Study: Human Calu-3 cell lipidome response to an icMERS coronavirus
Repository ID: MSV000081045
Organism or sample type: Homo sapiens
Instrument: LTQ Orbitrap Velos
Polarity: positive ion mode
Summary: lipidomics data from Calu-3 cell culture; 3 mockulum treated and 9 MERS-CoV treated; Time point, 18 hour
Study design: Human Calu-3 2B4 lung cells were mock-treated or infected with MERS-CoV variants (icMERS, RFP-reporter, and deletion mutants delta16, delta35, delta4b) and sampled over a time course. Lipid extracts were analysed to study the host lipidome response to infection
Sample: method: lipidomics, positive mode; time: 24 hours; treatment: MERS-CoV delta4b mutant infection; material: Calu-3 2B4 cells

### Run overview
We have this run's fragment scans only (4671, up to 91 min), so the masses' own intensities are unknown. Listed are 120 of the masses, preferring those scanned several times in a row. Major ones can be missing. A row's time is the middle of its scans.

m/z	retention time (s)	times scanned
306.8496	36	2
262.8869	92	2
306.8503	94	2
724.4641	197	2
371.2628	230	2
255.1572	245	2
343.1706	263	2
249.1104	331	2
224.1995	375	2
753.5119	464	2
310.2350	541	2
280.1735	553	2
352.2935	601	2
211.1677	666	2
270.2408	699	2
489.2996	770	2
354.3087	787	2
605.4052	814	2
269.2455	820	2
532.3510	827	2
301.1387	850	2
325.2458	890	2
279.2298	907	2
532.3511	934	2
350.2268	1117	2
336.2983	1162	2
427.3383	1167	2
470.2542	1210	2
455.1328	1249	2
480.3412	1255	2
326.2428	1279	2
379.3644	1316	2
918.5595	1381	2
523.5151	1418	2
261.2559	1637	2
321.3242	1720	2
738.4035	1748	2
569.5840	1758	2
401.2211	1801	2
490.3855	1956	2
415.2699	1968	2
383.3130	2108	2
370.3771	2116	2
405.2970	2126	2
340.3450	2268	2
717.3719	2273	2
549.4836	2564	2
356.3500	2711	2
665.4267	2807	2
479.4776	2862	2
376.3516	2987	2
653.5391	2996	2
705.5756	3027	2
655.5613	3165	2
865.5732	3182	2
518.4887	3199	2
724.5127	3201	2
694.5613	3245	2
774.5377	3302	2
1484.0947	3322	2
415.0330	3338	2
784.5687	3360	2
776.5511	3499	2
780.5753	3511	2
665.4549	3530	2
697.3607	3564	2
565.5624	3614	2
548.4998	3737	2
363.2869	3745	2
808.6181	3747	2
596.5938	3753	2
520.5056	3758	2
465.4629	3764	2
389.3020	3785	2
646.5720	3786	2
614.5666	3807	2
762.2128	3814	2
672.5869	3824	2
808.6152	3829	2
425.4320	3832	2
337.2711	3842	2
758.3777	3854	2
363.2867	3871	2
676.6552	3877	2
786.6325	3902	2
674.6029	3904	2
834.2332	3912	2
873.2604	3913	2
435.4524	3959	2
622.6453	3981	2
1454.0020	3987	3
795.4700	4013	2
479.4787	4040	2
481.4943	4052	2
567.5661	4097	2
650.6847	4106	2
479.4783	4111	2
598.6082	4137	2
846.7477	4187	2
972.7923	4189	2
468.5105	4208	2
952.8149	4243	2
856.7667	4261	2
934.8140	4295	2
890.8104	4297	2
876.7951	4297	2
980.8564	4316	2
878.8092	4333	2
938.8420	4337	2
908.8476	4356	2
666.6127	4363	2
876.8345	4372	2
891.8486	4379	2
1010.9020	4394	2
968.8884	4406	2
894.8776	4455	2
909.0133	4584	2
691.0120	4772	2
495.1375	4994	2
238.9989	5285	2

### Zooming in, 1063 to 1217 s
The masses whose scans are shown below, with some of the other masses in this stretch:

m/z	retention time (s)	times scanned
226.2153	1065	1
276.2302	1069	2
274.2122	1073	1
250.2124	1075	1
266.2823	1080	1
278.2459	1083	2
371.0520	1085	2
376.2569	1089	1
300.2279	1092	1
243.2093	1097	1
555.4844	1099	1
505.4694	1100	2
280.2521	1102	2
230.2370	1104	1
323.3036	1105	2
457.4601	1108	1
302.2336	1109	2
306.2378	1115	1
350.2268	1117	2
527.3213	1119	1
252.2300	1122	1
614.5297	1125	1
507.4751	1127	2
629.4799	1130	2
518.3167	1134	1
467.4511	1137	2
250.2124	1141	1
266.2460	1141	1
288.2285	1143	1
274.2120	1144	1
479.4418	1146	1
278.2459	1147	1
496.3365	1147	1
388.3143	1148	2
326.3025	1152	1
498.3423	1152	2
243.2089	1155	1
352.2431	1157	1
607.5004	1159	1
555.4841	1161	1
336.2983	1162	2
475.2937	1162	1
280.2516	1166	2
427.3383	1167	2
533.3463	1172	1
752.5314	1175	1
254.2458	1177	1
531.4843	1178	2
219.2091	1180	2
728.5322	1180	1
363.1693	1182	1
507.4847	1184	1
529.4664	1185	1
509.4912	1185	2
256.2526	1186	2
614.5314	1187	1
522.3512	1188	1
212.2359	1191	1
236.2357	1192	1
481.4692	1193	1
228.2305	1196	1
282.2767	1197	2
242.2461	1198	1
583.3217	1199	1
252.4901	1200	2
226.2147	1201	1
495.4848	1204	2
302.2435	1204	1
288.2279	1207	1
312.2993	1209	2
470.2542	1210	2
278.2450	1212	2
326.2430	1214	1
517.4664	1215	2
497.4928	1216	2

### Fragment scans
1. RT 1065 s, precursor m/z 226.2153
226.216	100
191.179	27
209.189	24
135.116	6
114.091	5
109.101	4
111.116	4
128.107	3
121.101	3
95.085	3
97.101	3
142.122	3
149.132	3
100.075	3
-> The ion is C14H28NO+.
Peak formulas, by exact mass:
226.216: precursor
209.189: C14H25O+ (NH3 lost)
191.179: C14H23+ (H2O + NH3 lost)
149.132: C11H17+
142.122: C8H16NO+ (C6H12 lost)
128.107: C7H14NO+ (C7H14 lost)
121.101: C9H13+
114.091: C6H12NO+
111.116: C8H15+
109.101: C8H13+
100.075: C5H10NO+
97.101: C7H13+
95.085: C7H11+

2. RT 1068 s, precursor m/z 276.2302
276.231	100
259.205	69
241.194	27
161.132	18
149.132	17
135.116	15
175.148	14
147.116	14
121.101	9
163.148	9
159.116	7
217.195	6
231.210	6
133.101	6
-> The ion is C18H30NO+.
Peak formulas, by exact mass:
276.231: precursor
259.205: C18H27O+ (NH3 lost)
241.194: C18H25+ (H2O + NH3 lost)
231.210: C17H27+ (CH3NO lost)
217.195: C16H25+ (C2H5NO lost)
175.148: C13H19+
163.148: C12H19+
161.132: C12H17+
159.116: C12H15+
149.132: C11H17+
147.116: C11H15+
135.116: C10H15+
133.101: C10H13+
121.101: C9H13+

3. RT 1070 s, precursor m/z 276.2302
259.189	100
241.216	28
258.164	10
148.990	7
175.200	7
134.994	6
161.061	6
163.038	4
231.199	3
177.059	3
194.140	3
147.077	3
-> The ion is C18H30NO+. A better scan would help confirm this. Much of the strong signal is not assigned to this ion.

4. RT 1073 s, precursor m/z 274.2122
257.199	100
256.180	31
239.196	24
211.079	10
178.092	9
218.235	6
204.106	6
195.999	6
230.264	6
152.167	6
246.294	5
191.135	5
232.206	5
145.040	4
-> The ion is C16H29NNaO+. This ion alone may not settle the call. Much of the strong signal is not assigned to this ion.

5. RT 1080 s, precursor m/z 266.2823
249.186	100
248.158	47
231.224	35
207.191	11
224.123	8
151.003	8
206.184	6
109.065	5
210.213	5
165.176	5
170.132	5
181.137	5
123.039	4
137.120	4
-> Tentative composition C18H36N+. Much of the strong signal is not assigned to this ion.

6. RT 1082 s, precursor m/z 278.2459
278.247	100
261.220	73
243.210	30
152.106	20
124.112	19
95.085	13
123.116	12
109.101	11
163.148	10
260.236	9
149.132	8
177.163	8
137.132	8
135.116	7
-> A weak lead: FA 18:3 amide, C18H31NO, [M+H]+.
Peak formulas, by exact mass:
278.247: precursor
261.220: C18H29O+ (NH3 lost)
260.236: C18H30N+ (H2O lost)
243.210: C18H27+ (H2O + NH3 lost)
177.163: C13H21+
163.148: C12H19+
152.106: C9H14NO+
149.132: C11H17+
137.132: C10H17+
135.116: C10H15+
124.112: C8H14N+
123.116: C9H15+
109.101: C8H13+
95.085: C7H11+

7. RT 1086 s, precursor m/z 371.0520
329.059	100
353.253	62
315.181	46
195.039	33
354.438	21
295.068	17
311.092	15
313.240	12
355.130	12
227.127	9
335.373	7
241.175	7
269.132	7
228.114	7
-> Reads as metal adduct ion. A better scan would help confirm this.

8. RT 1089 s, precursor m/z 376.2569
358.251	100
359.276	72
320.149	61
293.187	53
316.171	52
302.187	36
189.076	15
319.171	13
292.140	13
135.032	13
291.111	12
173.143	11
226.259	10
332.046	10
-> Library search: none. No confident formula.

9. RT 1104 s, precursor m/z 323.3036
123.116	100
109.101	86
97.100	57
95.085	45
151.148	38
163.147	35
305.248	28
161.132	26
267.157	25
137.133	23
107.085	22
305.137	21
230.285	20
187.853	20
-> The ion is C20H39N2O+.
Peak formulas, by exact mass:
163.147: C12H19+
161.132: C12H17+
151.148: C11H19+
137.133: C10H17+
123.116: C9H15+
109.101: C8H13+
107.085: C8H11+
97.100: C7H13+
95.085: C7H11+

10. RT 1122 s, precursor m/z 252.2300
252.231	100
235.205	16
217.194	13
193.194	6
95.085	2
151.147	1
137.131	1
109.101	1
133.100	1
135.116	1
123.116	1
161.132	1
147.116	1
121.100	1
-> The ion is C16H30NO+.
Peak formulas, by exact mass:
252.231: precursor
235.205: C16H27O+ (NH3 lost)
217.194: C16H25+ (H2O + NH3 lost)
193.194: C14H25+ (C2H5NO lost)
151.147: C11H19+
137.131: C10H17+
135.116: C10H15+
133.100: C10H13+
123.116: C9H15+
121.100: C9H13+
109.101: C8H13+
95.085: C7H11+

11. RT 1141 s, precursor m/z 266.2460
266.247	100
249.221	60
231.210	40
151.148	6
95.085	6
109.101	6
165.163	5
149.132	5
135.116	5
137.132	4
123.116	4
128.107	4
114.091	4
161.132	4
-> The ion is C17H32NO+.
Peak formulas, by exact mass:
266.247: precursor
249.221: C17H29O+ (NH3 lost)
231.210: C17H27+ (H2O + NH3 lost)
165.163: C12H21+
151.148: C11H19+
149.132: C11H17+
137.132: C10H17+
135.116: C10H15+
128.107: C7H14NO+
123.116: C9H15+
114.091: C6H12NO+
109.101: C8H13+
95.085: C7H11+

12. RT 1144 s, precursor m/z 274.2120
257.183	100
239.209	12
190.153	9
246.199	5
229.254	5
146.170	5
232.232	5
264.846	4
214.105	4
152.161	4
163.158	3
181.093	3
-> Tentative composition C16H29NNaO+. This ion alone may not settle the call.

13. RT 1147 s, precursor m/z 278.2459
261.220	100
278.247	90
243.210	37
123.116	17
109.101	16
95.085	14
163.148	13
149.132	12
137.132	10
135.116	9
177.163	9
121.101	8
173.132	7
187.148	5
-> The ion is C18H32NO+.
Peak formulas, by exact mass:
278.247: precursor
261.220: C18H29O+ (NH3 lost)
243.210: C18H27+ (H2O + NH3 lost)
177.163: C13H21+
163.148: C12H19+
149.132: C11H17+
137.132: C10H17+
135.116: C10H15+
123.116: C9H15+
121.101: C9H13+
109.101: C8H13+
95.085: C7H11+

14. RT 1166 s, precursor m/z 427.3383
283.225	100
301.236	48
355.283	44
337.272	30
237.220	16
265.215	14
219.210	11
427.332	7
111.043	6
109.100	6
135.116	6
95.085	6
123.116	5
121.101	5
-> C25H47O5+; most likely C25H46O5 as [M+H]+. No structure assigned.
Peak formulas, by exact mass:
355.283: C21H39O4+ (C4H8O lost)
337.272: C21H37O3+ (C4H10O2 lost)
301.236: C17H33O4+
283.225: C17H31O3+
265.215: C17H29O2+
237.220: C16H29O+
219.210: C16H27+
135.116: C10H15+
123.116: C9H15+
121.101: C9H13+
111.043: C6H7O2+
109.100: C8H13+
95.085: C7H11+

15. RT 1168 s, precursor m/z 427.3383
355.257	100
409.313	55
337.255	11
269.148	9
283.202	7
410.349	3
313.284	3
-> Tentative composition C25H47O5+. A better scan would help confirm this. Much of the strong signal is not assigned to this ion.

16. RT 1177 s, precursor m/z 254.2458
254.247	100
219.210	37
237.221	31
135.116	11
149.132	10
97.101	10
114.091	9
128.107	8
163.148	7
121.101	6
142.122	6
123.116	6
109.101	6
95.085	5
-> C16H32NO+; most likely C16H31NO as [M+H]+. No structure assigned.
Peak formulas, by exact mass:
254.247: precursor
237.221: C16H29O+ (NH3 lost)
219.210: C16H27+ (H2O + NH3 lost)
142.122: C8H16NO+
135.116: C10H15+
128.107: C7H14NO+
123.116: C9H15+
121.101: C9H13+
114.091: C6H12NO+
109.101: C8H13+
97.101: C7H13+
95.085: C7H11+

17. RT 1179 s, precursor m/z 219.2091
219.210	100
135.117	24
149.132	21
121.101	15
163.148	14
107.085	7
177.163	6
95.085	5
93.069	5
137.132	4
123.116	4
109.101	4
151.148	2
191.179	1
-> The ion is C16H27+.
Peak formulas, by exact mass:
219.210: precursor
191.179: C14H23+ (C2H4 lost)
177.163: C13H21+ (C3H6 lost)
163.148: C12H19+ (C4H8 lost)
151.148: C11H19+ (C5H8 lost)
149.132: C11H17+ (C5H10 lost)
137.132: C10H17+ (C6H10 lost)
135.117: C10H15+ (C6H12 lost)
123.116: C9H15+ (C7H12 lost)
121.101: C9H13+ (C7H14 lost)
109.101: C8H13+
107.085: C8H11+
95.085: C7H11+
93.069: C7H9+

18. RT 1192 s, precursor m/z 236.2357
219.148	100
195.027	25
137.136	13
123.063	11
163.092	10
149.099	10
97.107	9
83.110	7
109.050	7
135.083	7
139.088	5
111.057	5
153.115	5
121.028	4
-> Tentative composition C16H30N+. A better scan would help confirm this. Much of the strong signal is not assigned to this ion.

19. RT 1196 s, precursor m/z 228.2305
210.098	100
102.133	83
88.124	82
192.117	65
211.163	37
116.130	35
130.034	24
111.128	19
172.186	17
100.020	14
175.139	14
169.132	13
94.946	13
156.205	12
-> Tentative composition C14H30NO+. Much of the strong signal is not assigned to this ion.

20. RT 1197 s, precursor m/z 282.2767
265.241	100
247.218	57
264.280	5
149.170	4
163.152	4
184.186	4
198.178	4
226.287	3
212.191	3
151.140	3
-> Tentative composition C18H36NO+.

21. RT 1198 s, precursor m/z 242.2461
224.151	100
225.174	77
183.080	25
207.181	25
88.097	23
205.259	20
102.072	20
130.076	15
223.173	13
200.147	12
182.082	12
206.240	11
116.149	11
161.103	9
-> Tentative composition C15H32NO+. A better scan would help confirm this. Much of the strong signal is not assigned to this ion.

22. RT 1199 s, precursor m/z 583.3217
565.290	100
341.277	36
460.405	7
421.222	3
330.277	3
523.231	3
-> Tentative composition C27H52O11P+. A better scan would help confirm this. Much of the strong signal is not assigned to this ion.

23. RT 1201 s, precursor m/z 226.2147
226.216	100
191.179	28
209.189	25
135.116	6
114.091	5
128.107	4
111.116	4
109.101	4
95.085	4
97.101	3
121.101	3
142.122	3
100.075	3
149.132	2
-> The ion is C14H28NO+. Class: Fatty Acyls.
Peak formulas, by exact mass:
226.216: precursor
209.189: C14H25O+ (NH3 lost)
191.179: C14H23+ (H2O + NH3 lost)
149.132: C11H17+
142.122: C8H16NO+ (C6H12 lost)
128.107: C7H14NO+ (C7H14 lost)
121.101: C9H13+
114.091: C6H12NO+
111.116: C8H15+
109.101: C8H13+
100.075: C5H10NO+
97.101: C7H13+
95.085: C7H11+

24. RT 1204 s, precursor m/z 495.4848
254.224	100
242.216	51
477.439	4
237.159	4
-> Tentative composition C31H63N2O2+. A better scan would help confirm this.

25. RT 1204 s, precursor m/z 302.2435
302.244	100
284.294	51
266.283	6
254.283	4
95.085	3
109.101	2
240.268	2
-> The ion is C18H33NNaO+. This ion alone may not settle the call.

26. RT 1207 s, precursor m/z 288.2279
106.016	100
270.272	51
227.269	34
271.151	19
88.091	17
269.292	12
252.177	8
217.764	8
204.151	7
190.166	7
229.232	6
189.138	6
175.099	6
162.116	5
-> Tentative composition C17H31NNaO+. This ion alone may not settle the call. Much of the strong signal is not assigned to this ion.

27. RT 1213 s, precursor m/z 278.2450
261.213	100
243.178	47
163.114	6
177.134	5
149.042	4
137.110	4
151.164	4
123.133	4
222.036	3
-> The ion is C18H32NO+. A better scan would help confirm this. Much of the strong signal is not assigned to this ion.

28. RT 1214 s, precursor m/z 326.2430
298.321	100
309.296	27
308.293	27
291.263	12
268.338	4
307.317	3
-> The ion is C20H33NNaO+. This ion alone may not settle the call. Much of the strong signal is not assigned to this ion.

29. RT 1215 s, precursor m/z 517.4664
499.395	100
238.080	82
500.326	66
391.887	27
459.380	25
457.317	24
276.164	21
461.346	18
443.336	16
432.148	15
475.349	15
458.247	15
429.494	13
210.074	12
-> Tentative composition C31H62N2NaO2+. This ion alone may not settle the call.

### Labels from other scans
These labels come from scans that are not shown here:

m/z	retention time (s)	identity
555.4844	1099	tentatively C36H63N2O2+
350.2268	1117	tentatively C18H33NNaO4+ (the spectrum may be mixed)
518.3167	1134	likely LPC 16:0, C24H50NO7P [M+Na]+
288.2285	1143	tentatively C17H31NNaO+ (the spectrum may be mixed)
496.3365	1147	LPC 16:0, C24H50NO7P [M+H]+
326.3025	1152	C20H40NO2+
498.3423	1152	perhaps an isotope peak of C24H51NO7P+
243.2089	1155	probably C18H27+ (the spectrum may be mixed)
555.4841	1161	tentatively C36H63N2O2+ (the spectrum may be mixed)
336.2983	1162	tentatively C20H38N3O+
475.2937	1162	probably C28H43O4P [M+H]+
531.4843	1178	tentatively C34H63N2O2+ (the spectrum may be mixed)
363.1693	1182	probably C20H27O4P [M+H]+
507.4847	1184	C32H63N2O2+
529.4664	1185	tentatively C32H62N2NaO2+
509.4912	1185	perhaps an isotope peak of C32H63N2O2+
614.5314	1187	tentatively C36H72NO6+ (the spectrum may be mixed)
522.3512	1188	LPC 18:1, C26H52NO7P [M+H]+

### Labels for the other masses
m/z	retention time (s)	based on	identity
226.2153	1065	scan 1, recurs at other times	C14H28NO+ (perhaps background, or a peak's tail)
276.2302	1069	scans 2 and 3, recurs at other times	C18H30NO+ (perhaps background, or a peak's tail)
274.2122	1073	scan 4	probably C16H29NNaO+ (the spectrum may be mixed)
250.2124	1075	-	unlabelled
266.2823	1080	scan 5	tentatively C18H36N+ (the spectrum may be mixed)
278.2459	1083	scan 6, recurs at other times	tentatively FA 18:3 amide, C18H31NO [M+H]+ (perhaps background, or a peak's tail)
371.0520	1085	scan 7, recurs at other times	probably a metal adduct ion (perhaps background, or a peak's tail)
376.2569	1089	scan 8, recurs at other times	unlabelled (perhaps background, or a peak's tail)
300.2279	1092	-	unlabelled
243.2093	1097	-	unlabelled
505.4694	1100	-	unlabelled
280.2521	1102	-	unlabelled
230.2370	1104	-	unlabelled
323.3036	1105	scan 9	C20H39N2O+
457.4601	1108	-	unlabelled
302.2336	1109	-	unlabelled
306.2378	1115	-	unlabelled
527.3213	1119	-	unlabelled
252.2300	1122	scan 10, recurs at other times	C16H30NO+ (perhaps background, or a peak's tail)
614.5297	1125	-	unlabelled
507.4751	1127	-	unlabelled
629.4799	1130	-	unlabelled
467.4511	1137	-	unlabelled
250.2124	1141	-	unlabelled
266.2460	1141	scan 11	C17H32NO+
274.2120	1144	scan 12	tentatively C16H29NNaO+
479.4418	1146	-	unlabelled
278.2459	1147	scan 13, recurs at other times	C18H32NO+ (perhaps background, or a peak's tail)
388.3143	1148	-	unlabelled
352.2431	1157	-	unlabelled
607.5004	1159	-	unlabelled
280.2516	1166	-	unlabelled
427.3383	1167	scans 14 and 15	probably C25H46O5 [M+H]+
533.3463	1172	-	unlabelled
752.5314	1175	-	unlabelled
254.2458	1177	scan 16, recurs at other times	probably C16H31NO [M+H]+ (perhaps background, or a peak's tail)
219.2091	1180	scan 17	C16H27+
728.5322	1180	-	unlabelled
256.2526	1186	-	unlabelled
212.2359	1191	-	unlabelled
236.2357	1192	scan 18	tentatively C16H30N+ (the spectrum may be mixed)
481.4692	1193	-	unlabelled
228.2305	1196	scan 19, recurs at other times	tentatively C14H30NO+ (the spectrum may be mixed) (perhaps background, or a peak's tail)
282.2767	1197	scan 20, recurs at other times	tentatively C18H36NO+ (perhaps background, or a peak's tail)
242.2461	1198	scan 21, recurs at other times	tentatively C15H32NO+ (the spectrum may be mixed) (perhaps background, or a peak's tail)
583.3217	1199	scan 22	tentatively C27H52O11P+ (the spectrum may be mixed)
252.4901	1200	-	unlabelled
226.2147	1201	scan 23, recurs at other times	C14H28NO+ (perhaps background, or a peak's tail)
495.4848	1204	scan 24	tentatively C31H63N2O2+
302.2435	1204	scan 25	probably C18H33NNaO+
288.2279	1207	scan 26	tentatively C17H31NNaO+ (the spectrum may be mixed)
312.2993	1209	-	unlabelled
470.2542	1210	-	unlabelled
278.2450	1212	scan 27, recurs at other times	probably C18H32NO+ (the spectrum may be mixed) (perhaps background, or a peak's tail)
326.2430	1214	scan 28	probably C20H33NNaO+ (the spectrum may be mixed)
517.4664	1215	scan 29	tentatively C31H62N2NaO2+
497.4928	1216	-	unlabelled